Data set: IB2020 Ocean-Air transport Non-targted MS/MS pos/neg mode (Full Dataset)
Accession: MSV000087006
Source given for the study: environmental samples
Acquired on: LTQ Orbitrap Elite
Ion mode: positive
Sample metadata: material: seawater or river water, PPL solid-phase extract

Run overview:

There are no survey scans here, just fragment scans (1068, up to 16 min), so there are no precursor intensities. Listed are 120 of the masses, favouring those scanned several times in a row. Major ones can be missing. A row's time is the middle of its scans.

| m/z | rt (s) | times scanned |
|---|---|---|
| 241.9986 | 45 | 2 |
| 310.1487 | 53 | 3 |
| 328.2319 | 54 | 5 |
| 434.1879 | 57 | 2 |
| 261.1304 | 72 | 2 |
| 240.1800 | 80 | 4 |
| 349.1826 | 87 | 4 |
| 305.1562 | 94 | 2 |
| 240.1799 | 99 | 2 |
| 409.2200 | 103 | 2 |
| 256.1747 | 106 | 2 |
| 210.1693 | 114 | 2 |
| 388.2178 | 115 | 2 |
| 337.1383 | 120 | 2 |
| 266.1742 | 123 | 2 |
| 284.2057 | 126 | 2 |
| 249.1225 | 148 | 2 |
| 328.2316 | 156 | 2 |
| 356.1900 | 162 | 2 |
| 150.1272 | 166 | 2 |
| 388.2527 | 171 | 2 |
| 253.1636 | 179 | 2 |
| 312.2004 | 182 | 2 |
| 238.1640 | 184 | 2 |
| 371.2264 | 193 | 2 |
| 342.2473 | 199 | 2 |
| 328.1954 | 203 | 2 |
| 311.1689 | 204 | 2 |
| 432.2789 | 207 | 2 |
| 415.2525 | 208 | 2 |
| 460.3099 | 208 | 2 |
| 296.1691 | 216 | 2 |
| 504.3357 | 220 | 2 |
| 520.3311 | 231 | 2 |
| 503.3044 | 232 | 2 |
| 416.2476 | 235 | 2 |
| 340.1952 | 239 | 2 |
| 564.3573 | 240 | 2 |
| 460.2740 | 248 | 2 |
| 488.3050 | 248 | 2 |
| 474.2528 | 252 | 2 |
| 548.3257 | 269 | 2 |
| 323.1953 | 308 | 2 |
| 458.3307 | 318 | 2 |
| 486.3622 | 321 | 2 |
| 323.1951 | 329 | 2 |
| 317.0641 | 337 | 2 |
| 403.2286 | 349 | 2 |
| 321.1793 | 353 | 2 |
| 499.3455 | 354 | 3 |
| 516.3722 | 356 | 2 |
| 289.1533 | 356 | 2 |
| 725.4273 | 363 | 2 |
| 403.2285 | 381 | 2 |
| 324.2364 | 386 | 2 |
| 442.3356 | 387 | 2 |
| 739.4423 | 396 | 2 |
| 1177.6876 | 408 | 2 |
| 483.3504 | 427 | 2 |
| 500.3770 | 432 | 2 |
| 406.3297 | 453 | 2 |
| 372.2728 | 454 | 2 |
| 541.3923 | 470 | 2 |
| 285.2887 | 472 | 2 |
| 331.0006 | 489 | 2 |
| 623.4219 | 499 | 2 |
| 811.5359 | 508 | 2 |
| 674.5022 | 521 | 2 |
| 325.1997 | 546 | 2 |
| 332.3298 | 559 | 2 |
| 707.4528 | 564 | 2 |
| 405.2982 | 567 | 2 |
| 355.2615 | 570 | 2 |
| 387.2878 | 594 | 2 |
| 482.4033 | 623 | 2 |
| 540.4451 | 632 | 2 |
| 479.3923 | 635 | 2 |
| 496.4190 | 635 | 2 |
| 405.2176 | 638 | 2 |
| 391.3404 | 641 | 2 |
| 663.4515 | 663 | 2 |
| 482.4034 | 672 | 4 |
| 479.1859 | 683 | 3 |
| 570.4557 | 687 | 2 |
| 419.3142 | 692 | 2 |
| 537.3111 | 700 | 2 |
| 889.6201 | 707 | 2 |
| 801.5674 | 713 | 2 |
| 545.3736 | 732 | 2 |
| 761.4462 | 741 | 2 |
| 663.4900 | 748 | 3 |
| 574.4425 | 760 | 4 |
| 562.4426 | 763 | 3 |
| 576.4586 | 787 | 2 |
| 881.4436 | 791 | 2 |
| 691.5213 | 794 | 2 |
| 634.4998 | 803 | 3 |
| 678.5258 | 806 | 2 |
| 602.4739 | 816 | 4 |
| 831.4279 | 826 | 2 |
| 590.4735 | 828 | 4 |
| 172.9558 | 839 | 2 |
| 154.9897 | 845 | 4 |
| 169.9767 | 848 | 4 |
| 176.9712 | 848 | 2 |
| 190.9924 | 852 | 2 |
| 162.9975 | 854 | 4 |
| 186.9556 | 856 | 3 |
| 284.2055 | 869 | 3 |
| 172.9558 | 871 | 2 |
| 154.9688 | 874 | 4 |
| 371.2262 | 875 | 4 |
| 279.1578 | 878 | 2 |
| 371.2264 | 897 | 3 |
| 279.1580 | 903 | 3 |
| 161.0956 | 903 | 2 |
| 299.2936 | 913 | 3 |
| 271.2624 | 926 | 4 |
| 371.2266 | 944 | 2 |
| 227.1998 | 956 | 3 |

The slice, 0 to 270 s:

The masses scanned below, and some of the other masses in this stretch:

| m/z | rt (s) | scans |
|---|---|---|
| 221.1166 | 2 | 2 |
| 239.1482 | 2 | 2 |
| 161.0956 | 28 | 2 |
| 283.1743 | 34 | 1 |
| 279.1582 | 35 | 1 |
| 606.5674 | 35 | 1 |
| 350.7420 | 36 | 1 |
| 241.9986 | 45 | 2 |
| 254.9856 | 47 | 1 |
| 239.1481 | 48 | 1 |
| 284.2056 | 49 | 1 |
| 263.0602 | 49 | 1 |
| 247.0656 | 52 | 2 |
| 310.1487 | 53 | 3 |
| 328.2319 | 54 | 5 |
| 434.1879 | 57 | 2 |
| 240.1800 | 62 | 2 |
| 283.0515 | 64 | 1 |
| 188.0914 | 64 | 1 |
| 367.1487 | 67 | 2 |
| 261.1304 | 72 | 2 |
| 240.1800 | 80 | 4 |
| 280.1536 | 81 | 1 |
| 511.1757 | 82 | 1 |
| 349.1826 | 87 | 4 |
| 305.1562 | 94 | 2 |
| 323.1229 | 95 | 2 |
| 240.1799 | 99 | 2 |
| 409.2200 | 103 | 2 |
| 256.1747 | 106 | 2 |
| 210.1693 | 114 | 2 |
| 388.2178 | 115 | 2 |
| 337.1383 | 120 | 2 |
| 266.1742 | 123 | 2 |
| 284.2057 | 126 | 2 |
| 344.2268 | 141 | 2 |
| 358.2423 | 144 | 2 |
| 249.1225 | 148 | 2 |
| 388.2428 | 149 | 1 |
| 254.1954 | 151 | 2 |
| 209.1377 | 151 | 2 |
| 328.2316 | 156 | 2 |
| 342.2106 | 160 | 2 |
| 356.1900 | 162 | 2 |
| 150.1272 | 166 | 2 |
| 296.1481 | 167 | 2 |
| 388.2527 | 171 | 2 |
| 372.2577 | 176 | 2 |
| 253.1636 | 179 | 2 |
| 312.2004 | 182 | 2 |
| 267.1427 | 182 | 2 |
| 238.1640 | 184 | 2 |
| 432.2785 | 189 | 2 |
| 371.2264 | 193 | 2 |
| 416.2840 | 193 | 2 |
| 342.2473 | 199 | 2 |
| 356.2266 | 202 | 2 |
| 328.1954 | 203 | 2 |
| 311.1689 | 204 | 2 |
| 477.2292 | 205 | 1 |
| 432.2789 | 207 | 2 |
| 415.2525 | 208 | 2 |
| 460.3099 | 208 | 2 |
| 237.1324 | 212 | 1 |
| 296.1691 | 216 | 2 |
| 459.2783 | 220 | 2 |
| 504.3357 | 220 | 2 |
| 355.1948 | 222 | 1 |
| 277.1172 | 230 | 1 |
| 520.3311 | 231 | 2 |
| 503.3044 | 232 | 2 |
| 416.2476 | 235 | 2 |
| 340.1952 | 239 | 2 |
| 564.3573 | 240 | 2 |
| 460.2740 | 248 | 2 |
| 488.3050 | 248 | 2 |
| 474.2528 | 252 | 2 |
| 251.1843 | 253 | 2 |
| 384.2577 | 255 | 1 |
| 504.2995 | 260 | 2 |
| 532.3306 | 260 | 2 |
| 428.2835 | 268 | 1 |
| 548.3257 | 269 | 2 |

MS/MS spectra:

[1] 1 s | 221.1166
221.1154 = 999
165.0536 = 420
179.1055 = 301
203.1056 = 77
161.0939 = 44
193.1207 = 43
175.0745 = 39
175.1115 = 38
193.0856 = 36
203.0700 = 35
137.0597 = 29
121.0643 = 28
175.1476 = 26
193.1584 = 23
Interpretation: Neutral losses: H2O to 203.1056, C2H2O to 179.1055, C4H8 to 165.0536, C2H4O2 to 161.0939. Assigned ions: 179.1055 C11H15O2+, 165.0536 C9H9O3+. C13H17O3+; most likely C13H16O3 as [M+H]+. No structure assigned. Estimated probability 0.79.

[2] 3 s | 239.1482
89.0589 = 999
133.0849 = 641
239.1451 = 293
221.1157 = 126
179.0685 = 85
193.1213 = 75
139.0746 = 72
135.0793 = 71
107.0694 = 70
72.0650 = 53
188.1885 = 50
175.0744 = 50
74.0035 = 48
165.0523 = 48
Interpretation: Fragment formulas: 139.0746 C8H11O2+, 133.0849 C6H13O3+, 89.0589 C4H9O2+. Tentatively pentaethylene glycol, OCCOCCOCCOCCOCCO (C10H22O6, [M+H]+). Estimated probability 0.62.
Chance of each structure for C10H22O6 [M+H]+:
- 62% pentaethylene glycol, OCCOCCOCCOCCOCCO
- 3% 2-[2-[1-[2-(2-hydroxyethoxy)ethoxy]ethoxy]ethoxy]ethanol, CC(OCCOCCO)OCCOCCO
- 35% none of these

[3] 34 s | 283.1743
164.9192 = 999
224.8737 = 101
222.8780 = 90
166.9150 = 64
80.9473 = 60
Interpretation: The ion is C12H27O7+. A better scan would help confirm this. Much of the strong signal is not assigned to this ion.

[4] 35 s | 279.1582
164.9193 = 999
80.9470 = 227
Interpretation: The ion is C16H23O4+. A better scan would help confirm this. Much of the strong signal is not assigned to this ion.

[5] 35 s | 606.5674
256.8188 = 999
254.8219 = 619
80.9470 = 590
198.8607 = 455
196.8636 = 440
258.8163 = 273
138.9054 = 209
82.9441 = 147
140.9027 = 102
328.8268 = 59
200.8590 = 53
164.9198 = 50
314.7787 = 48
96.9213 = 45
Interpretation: Reads as inorganic or metal-containing ion. Estimated probability 0.80.

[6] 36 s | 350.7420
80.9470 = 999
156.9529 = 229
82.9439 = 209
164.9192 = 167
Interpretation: Reads as inorganic or metal-containing ion. Estimated probability 0.80.

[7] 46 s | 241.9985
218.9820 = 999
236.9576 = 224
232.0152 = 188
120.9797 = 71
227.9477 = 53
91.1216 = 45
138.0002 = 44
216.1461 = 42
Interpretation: Reads as inorganic or metal-containing ion. Estimated probability 0.80.

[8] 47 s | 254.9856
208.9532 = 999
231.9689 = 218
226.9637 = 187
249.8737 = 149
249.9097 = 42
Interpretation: Reads as inorganic or metal-containing ion. Estimated probability 0.80.

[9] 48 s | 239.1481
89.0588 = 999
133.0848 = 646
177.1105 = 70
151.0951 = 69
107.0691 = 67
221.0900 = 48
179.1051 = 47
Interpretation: Tentatively pentaethylene glycol, OCCOCCOCCOCCOCCO (C10H22O6, [M+H]+). Estimated probability 0.59. Class: Organooxygen compounds.
Chance of each structure for C10H22O6 [M+H]+:
- 59% pentaethylene glycol, OCCOCCOCCOCCOCCO
- 41% none of these

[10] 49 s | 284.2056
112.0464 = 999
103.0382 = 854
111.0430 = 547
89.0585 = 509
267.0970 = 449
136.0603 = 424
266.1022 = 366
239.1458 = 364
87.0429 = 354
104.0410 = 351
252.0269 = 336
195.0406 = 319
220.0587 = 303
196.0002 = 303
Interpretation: The ion is C12H30NO6+. A better scan would help confirm this.

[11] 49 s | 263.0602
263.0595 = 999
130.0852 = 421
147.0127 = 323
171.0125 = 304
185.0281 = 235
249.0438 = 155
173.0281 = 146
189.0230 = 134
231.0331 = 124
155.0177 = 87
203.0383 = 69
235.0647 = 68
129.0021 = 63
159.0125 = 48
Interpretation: Neutral losses: CO to 235.0647, CH4O to 231.0331, C2H4O2 to 203.0383. Candidate ion formulas, none certain: C9H16N2O3PS+, score 0.18. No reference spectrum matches.

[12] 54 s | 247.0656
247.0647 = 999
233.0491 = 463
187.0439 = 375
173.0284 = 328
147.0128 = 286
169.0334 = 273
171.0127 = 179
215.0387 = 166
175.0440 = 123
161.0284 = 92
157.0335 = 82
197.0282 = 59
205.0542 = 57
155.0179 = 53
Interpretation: Neutral losses: CH4O to 215.0387, C2H2O to 205.0542, C2H4O2 to 187.0439. Formula: undetermined. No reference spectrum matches.

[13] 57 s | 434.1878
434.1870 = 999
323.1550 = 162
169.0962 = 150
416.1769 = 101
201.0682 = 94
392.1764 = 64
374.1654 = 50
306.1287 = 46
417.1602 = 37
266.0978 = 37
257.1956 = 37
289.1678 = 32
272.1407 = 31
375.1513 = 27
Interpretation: Neutral losses: NH3 to 417.1602, H2O to 416.1769, C2H2O to 392.1764, C2H4O2 to 374.1654. C17H32N5O4S2+; most likely C17H31N5O4S2 as [M+H]+. No structure assigned. A better scan would help confirm this. Estimated probability 0.80.

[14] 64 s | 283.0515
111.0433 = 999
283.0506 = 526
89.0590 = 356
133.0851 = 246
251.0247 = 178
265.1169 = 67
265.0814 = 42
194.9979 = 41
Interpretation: Neutral losses: CH4O to 251.0247. Low-mass fragments fit 89.0590 C4H9O2+. Commonly read as 89.0590 (polyethylene glycol unit), though other structures fit. Candidate ion formulas, none certain: C9H12N2NaO7+, score 0.09. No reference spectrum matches.

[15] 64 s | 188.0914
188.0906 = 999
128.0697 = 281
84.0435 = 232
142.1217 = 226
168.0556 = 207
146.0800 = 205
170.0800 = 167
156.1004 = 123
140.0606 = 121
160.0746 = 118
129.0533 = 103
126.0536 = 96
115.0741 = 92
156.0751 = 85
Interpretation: Neutral losses: H2O to 170.0800, C2H2O to 146.0800, C2H4O2 to 128.0697. Fragment formulas: 146.0800 C6H12NO3+, 128.0697 C6H10NO2+, 84.0435 C4H6NO+. The ion is C8H14NO4+. Estimated probability 0.99.
Chance of each structure:
- 25% 2-(Acetylamino)-2,6-Dideoxy-Alpha-Galactopyranose, CC(=O)NC1C(O)OC(C)C(O)C1O as [M+H-H2O]+
- 11% 1-Deoxy-N-acetylglucosamine, CC(=O)NC1COC(CO)C(O)C1O as [M+H-H2O]+
- 3% N-[2-(1-hydroxyethyl)-5-oxooxolan-3-yl]acetamide, CC(=O)NC1CC(=O)OC1C(C)O as [M+H]+
- 61% none of these

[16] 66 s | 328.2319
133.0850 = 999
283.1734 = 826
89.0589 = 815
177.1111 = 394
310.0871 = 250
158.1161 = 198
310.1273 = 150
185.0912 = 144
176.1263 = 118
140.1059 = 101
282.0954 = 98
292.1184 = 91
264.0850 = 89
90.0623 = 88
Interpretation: Neutral losses: C2H7N to 283.1734. Assigned ions: 283.1734 C12H27O7+, 177.1111 C8H17O4+, 133.0850 C6H13O3+, 89.0589 C4H9O2+. Tentatively CCOCCOCCOCCOCCOCCOCCO (C14H30O7, [M+NH4]+). Estimated probability 0.58. Class: Organooxygen compounds.
Chance of each structure for C14H30O7 [M+NH4]+:
- 58% CCOCCOCCOCCOCCOCCOCCO
- 42% none of these

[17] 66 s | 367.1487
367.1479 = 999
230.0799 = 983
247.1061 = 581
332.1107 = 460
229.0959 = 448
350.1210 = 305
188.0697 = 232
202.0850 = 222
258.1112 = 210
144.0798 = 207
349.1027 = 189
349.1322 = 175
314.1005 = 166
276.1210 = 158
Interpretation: Neutral losses: NH3 to 350.1210, H2O + NH3 to 332.1107. Assigned ions: 247.1061 C13H15N2O3+, 230.0799 C13H12NO3+. Tentatively Tryptophan 2-C-mannoside, NC(Cc1c(C2OC(CO)C(O)C(O)C2O)[nH]c2ccccc12)C(=O)O (C17H22N2O7, [M+H]+). Estimated probability 0.60.
Chance of each structure for C17H22N2O7 [M+H]+:
- 60% Tryptophan 2-C-mannoside, NC(Cc1c(C2OC(CO)C(O)C(O)C2O)[nH]c2ccccc12)C(=O)O
- 10% O=C(O)C1Cc2c([nH]c3ccccc23)C(C(O)C(O)C(O)C(O)CO)N1
- 6% 1-beta-D-Glucopyranosyl-L-tryptophan, NC(Cc1cn(C2OC(CO)C(O)C(O)C2O)c2ccccc12)C(=O)O
- 24% none of these

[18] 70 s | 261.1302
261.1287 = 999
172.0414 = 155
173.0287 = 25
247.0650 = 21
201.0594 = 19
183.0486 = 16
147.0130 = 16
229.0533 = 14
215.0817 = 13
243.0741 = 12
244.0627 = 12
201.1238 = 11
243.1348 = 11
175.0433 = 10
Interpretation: Best ion formula, uncertain: C10H22NaO6+. This ion alone may not settle the call.

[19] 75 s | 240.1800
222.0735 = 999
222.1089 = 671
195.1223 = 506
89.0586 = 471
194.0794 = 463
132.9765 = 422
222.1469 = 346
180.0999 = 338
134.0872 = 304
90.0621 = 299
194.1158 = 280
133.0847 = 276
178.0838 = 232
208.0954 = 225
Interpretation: Neutral losses: C2H7N to 195.1223. The ion is C10H26NO5+. A better scan would help confirm this.

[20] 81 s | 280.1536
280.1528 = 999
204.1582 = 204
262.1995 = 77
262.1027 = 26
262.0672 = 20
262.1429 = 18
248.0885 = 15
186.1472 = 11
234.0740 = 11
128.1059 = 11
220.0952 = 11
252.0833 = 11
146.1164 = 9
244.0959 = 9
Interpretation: Best ion formula, uncertain: C15H22NO4+. This ion alone may not settle the call.

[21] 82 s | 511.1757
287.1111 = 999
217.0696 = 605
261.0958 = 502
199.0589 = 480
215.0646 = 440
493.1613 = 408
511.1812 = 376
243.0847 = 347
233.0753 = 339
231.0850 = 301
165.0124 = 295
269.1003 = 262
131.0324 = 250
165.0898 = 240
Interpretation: Formula: undetermined. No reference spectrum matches.

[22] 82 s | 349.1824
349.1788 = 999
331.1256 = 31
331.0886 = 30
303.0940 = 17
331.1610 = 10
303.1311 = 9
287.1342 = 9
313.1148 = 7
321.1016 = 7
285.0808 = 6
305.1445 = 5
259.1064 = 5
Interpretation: The ion is C14H30NaO8+. This ion alone may not settle the call.

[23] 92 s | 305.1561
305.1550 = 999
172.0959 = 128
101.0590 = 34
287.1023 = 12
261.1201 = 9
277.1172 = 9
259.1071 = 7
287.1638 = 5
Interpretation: The ion is C12H26NaO7+. This ion alone may not settle the call.

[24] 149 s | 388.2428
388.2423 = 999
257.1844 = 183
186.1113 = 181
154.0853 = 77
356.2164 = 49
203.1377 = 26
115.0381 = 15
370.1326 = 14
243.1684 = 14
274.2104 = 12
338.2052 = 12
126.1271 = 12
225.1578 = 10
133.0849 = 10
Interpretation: Fragments: 257.1844 C13H25N2O3+, 186.1113 C9H16NO3+, 154.0853 C8H12NO2+. The ion is C18H34N3O6+. Estimated probability 0.99.

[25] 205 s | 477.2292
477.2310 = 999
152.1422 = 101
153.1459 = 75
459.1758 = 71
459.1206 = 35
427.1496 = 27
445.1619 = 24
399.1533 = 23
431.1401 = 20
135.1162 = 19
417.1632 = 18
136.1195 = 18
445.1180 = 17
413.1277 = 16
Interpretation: Low-mass fragments fit 152.1422 C10H18N+, 135.1162 C10H15+. Formula: undetermined. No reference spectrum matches.

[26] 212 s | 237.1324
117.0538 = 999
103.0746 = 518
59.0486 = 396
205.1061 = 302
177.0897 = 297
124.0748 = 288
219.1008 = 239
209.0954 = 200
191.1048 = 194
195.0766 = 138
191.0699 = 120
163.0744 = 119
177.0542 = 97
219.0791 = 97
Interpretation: Assigned product ions: 205.1061 C9H17O5+, 117.0538 C5H9O3+, 103.0746 C5H11O2+, 59.0486 C3H7O+. C10H21O6+; most likely C10H20O6 as [M+H]+. No structure assigned. Estimated probability 0.97.
Chance of each structure for C10H20O6 [M+H]+:
- 19% methyl 2-[2-[2-(2-methoxyethoxy)ethoxy]ethoxy]acetate, COCCOCCOCCOCC(=O)OC
- 6% 2-methoxyethyl 2-[2-(2-methoxyethoxy)ethoxy]acetate, COCCOCCOCC(=O)OCCOC
- 5% 3-[2-[2-(2-methoxyethoxy)ethoxy]ethoxy]propanoic acid, COCCOCCOCCOCCC(=O)O
- 3% 2-[2-(2-methoxyethoxy)ethoxy]ethyl 2-methoxyacetate, COCCOCCOCCOC(=O)COC
- 67% none of these

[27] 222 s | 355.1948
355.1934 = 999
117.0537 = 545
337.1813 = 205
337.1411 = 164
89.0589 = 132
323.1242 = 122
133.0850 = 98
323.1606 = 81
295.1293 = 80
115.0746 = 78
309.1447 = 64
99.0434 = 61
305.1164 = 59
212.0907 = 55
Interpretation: C15H31O9+; most likely C15H30O9 as [M+H]+. No structure assigned. Estimated probability 0.92.
Chance of each structure for C15H30O9 [M+H]+:
- 38% COC(=O)COCCOCCOCCOCCOCCOCCO
- 13% O=C(O)CCOCCOCCOCCOCCOCCOCCO
- 49% none of these

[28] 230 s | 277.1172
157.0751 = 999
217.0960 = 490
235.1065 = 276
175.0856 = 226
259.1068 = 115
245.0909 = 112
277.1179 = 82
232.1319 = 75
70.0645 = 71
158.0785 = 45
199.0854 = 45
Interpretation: Peaks explained: 259.1068 C14H15N2O3+, 245.0909 C13H13N2O3+, 235.1065 C12H15N2O3+, 217.0960 C12H13N2O2+, 175.0856 C10H11N2O+, 157.0751 C10H9N2+. C14H17N2O4+; most likely C14H16N2O4 as [M+H]+. No structure assigned. Estimated probability 0.88.
Chance of each structure for C14H16N2O4 [M+H]+:
- 14% COC(=O)C1CC2(O)c3ccccc3NC2N1C(C)=O
- 5% COC(=O)C(Cc1c(O)[nH]c2ccccc12)NC(C)=O
- 4% methyl 2-acetamido-3-(1-hydroxyindol-3-yl)propanoate, COC(=O)C(Cc1cn(O)c2ccccc12)NC(C)=O
- 77% none of these

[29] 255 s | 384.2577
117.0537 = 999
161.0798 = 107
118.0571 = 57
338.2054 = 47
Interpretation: Peaks explained: 161.0798 C7H13O4+, 117.0537 C5H9O3+. C17H38NO8+; most likely C17H34O8 as [M+NH4]+. No structure assigned. Estimated probability 0.99. Class: Carboxylic acids and derivatives.

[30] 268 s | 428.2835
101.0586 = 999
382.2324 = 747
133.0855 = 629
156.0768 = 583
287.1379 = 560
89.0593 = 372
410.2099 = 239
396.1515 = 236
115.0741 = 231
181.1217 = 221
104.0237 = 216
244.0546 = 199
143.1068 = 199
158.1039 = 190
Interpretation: Low-mass fragments fit 133.0855 C6H13O3+, 101.0586 C5H9O2+, 89.0593 C4H9O2+. Commonly read as 133.0855 (polyethylene glycol unit), 89.0593 (polyethylene glycol unit), though other structures fit. Formula: undetermined. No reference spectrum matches.

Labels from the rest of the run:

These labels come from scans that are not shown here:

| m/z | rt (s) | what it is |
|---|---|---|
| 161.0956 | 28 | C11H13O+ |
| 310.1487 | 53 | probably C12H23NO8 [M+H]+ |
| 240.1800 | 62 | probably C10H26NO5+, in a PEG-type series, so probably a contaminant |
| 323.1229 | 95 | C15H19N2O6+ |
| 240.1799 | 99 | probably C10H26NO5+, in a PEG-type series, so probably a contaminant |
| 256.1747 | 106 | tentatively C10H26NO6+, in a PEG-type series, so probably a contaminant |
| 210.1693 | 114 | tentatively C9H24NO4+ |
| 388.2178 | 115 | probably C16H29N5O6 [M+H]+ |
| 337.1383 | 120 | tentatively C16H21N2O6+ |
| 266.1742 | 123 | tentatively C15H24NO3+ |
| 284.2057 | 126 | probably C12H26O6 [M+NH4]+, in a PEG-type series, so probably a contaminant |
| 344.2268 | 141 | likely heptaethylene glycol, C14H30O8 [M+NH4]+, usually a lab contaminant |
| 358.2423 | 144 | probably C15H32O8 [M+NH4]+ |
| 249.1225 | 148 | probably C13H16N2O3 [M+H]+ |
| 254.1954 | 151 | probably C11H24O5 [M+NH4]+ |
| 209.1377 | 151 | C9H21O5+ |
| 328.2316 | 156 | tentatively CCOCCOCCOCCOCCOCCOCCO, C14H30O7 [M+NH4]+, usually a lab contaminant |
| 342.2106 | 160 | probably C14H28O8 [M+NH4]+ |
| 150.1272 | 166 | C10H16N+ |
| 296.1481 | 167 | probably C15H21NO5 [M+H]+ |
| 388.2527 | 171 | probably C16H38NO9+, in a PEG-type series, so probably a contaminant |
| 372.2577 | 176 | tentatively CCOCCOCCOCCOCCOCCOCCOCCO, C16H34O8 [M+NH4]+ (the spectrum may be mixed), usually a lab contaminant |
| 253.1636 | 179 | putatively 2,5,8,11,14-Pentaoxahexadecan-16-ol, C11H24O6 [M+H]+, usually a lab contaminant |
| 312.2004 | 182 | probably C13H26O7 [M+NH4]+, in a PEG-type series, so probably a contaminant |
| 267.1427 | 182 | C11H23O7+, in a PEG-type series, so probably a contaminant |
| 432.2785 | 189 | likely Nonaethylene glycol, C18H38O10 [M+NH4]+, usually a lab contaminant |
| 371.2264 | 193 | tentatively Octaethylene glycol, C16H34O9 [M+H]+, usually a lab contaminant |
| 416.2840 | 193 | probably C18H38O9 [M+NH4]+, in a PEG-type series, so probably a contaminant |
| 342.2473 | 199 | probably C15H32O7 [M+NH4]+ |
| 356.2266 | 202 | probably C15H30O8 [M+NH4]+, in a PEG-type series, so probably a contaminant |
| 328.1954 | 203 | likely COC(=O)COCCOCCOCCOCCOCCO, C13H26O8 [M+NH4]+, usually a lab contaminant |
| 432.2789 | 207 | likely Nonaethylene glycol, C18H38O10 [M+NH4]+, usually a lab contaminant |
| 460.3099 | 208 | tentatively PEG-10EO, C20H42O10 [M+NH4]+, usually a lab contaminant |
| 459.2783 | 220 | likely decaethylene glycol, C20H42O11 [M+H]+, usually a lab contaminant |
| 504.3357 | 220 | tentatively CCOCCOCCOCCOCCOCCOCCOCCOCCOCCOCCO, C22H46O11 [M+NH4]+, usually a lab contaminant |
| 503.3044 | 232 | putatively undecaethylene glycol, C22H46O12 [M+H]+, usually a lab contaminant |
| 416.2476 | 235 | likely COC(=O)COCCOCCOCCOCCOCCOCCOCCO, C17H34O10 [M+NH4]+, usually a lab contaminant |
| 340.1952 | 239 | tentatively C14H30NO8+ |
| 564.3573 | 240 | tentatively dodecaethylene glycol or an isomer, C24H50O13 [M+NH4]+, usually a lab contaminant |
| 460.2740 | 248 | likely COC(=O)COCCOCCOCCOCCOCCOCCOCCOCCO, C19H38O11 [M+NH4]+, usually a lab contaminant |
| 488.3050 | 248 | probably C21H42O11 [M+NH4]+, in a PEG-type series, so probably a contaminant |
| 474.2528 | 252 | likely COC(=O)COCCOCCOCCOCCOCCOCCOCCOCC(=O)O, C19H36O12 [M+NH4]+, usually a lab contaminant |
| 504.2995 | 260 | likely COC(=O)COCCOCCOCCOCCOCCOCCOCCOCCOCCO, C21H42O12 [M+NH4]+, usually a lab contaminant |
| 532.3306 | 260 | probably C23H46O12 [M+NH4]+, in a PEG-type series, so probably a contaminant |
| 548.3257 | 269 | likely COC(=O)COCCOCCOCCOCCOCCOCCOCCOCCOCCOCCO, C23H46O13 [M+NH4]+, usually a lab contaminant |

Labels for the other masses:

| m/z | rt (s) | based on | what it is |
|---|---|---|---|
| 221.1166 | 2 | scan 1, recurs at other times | probably C13H16O3 [M+H]+ (perhaps background, or a peak's tail) |
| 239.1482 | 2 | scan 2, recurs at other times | tentatively pentaethylene glycol, C10H22O6 [M+H]+, usually a lab contaminant (perhaps background, or a peak's tail) |
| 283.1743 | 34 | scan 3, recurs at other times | probably C12H27O7+ (the spectrum may be mixed) (perhaps background, or a peak's tail) |
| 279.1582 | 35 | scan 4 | probably C16H23O4+ (the spectrum may be mixed) |
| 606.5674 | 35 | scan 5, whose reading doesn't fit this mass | unassigned |
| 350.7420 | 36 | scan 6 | probably an inorganic or metal-containing ion |
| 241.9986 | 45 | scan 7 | probably an inorganic or metal-containing ion |
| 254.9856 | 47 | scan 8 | probably an inorganic or metal-containing ion |
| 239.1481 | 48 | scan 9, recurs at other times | tentatively pentaethylene glycol, C10H22O6 [M+H]+, usually a lab contaminant (perhaps background, or a peak's tail) |
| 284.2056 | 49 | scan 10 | probably C12H30NO6+, in a PEG-type series, so probably a contaminant |
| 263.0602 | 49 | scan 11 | unassigned |
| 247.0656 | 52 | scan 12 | unassigned |
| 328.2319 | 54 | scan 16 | tentatively CCOCCOCCOCCOCCOCCOCCO, C14H30O7 [M+NH4]+, usually a lab contaminant |
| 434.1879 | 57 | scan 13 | probably C17H31N5O4S2 [M+H]+ |
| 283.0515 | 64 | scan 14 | unassigned |
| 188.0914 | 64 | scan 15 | C8H14NO4+ |
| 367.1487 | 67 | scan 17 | tentatively Tryptophan 2-C-mannoside, C17H22N2O7 [M+H]+ |
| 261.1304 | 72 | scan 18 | tentatively C10H22NaO6+ |
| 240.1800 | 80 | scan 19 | probably C10H26NO5+, in a PEG-type series, so probably a contaminant |
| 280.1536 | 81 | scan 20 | tentatively C15H22NO4+ |
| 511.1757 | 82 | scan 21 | unassigned |
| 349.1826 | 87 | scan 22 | probably C14H30NaO8+ |
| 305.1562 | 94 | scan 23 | probably C12H26NaO7+ |
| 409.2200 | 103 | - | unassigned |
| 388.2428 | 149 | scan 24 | C18H34N3O6+ |
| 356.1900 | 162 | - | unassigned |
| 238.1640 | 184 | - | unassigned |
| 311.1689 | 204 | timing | probably [M+H]+ of the molecule that gives 328.1954 (likely COC(=O)COCCOCCOCCOCCOCCO), usually a lab contaminant |
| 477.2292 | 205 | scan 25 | unassigned |
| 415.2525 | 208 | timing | probably [M+H]+ of the molecule that gives 432.2789 (likely Nonaethylene glycol), usually a lab contaminant |
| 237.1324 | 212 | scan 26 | probably C10H20O6 [M+H]+ |
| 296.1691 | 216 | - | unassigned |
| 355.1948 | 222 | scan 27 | probably C15H30O9 [M+H]+, in a PEG-type series, so probably a contaminant |
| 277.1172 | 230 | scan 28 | probably C14H16N2O4 [M+H]+ |
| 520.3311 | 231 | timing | probably [M+NH4]+ of the molecule that gives 503.3044 (putatively undecaethylene glycol), usually a lab contaminant |
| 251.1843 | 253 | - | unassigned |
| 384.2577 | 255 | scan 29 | probably C17H34O8 [M+NH4]+ |
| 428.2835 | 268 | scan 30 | unassigned |

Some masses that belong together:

- At 203 s, 2 masses probably come from one molecule, likely COC(=O)COCCOCCOCCOCCOCCO (C13H26O8), usually a lab contaminant: 328.1954 [M+NH4]+ and 311.1689 [M+H]+.
- At 207 s, 2 masses probably come from one molecule, likely Nonaethylene glycol (C18H38O10), usually a lab contaminant: 432.2789 [M+NH4]+ and 415.2525 [M+H]+.
- At 232 s, 2 masses probably come from one molecule, putatively undecaethylene glycol (C22H46O12), usually a lab contaminant: 503.3044 [M+H]+ and 520.3311 [M+NH4]+.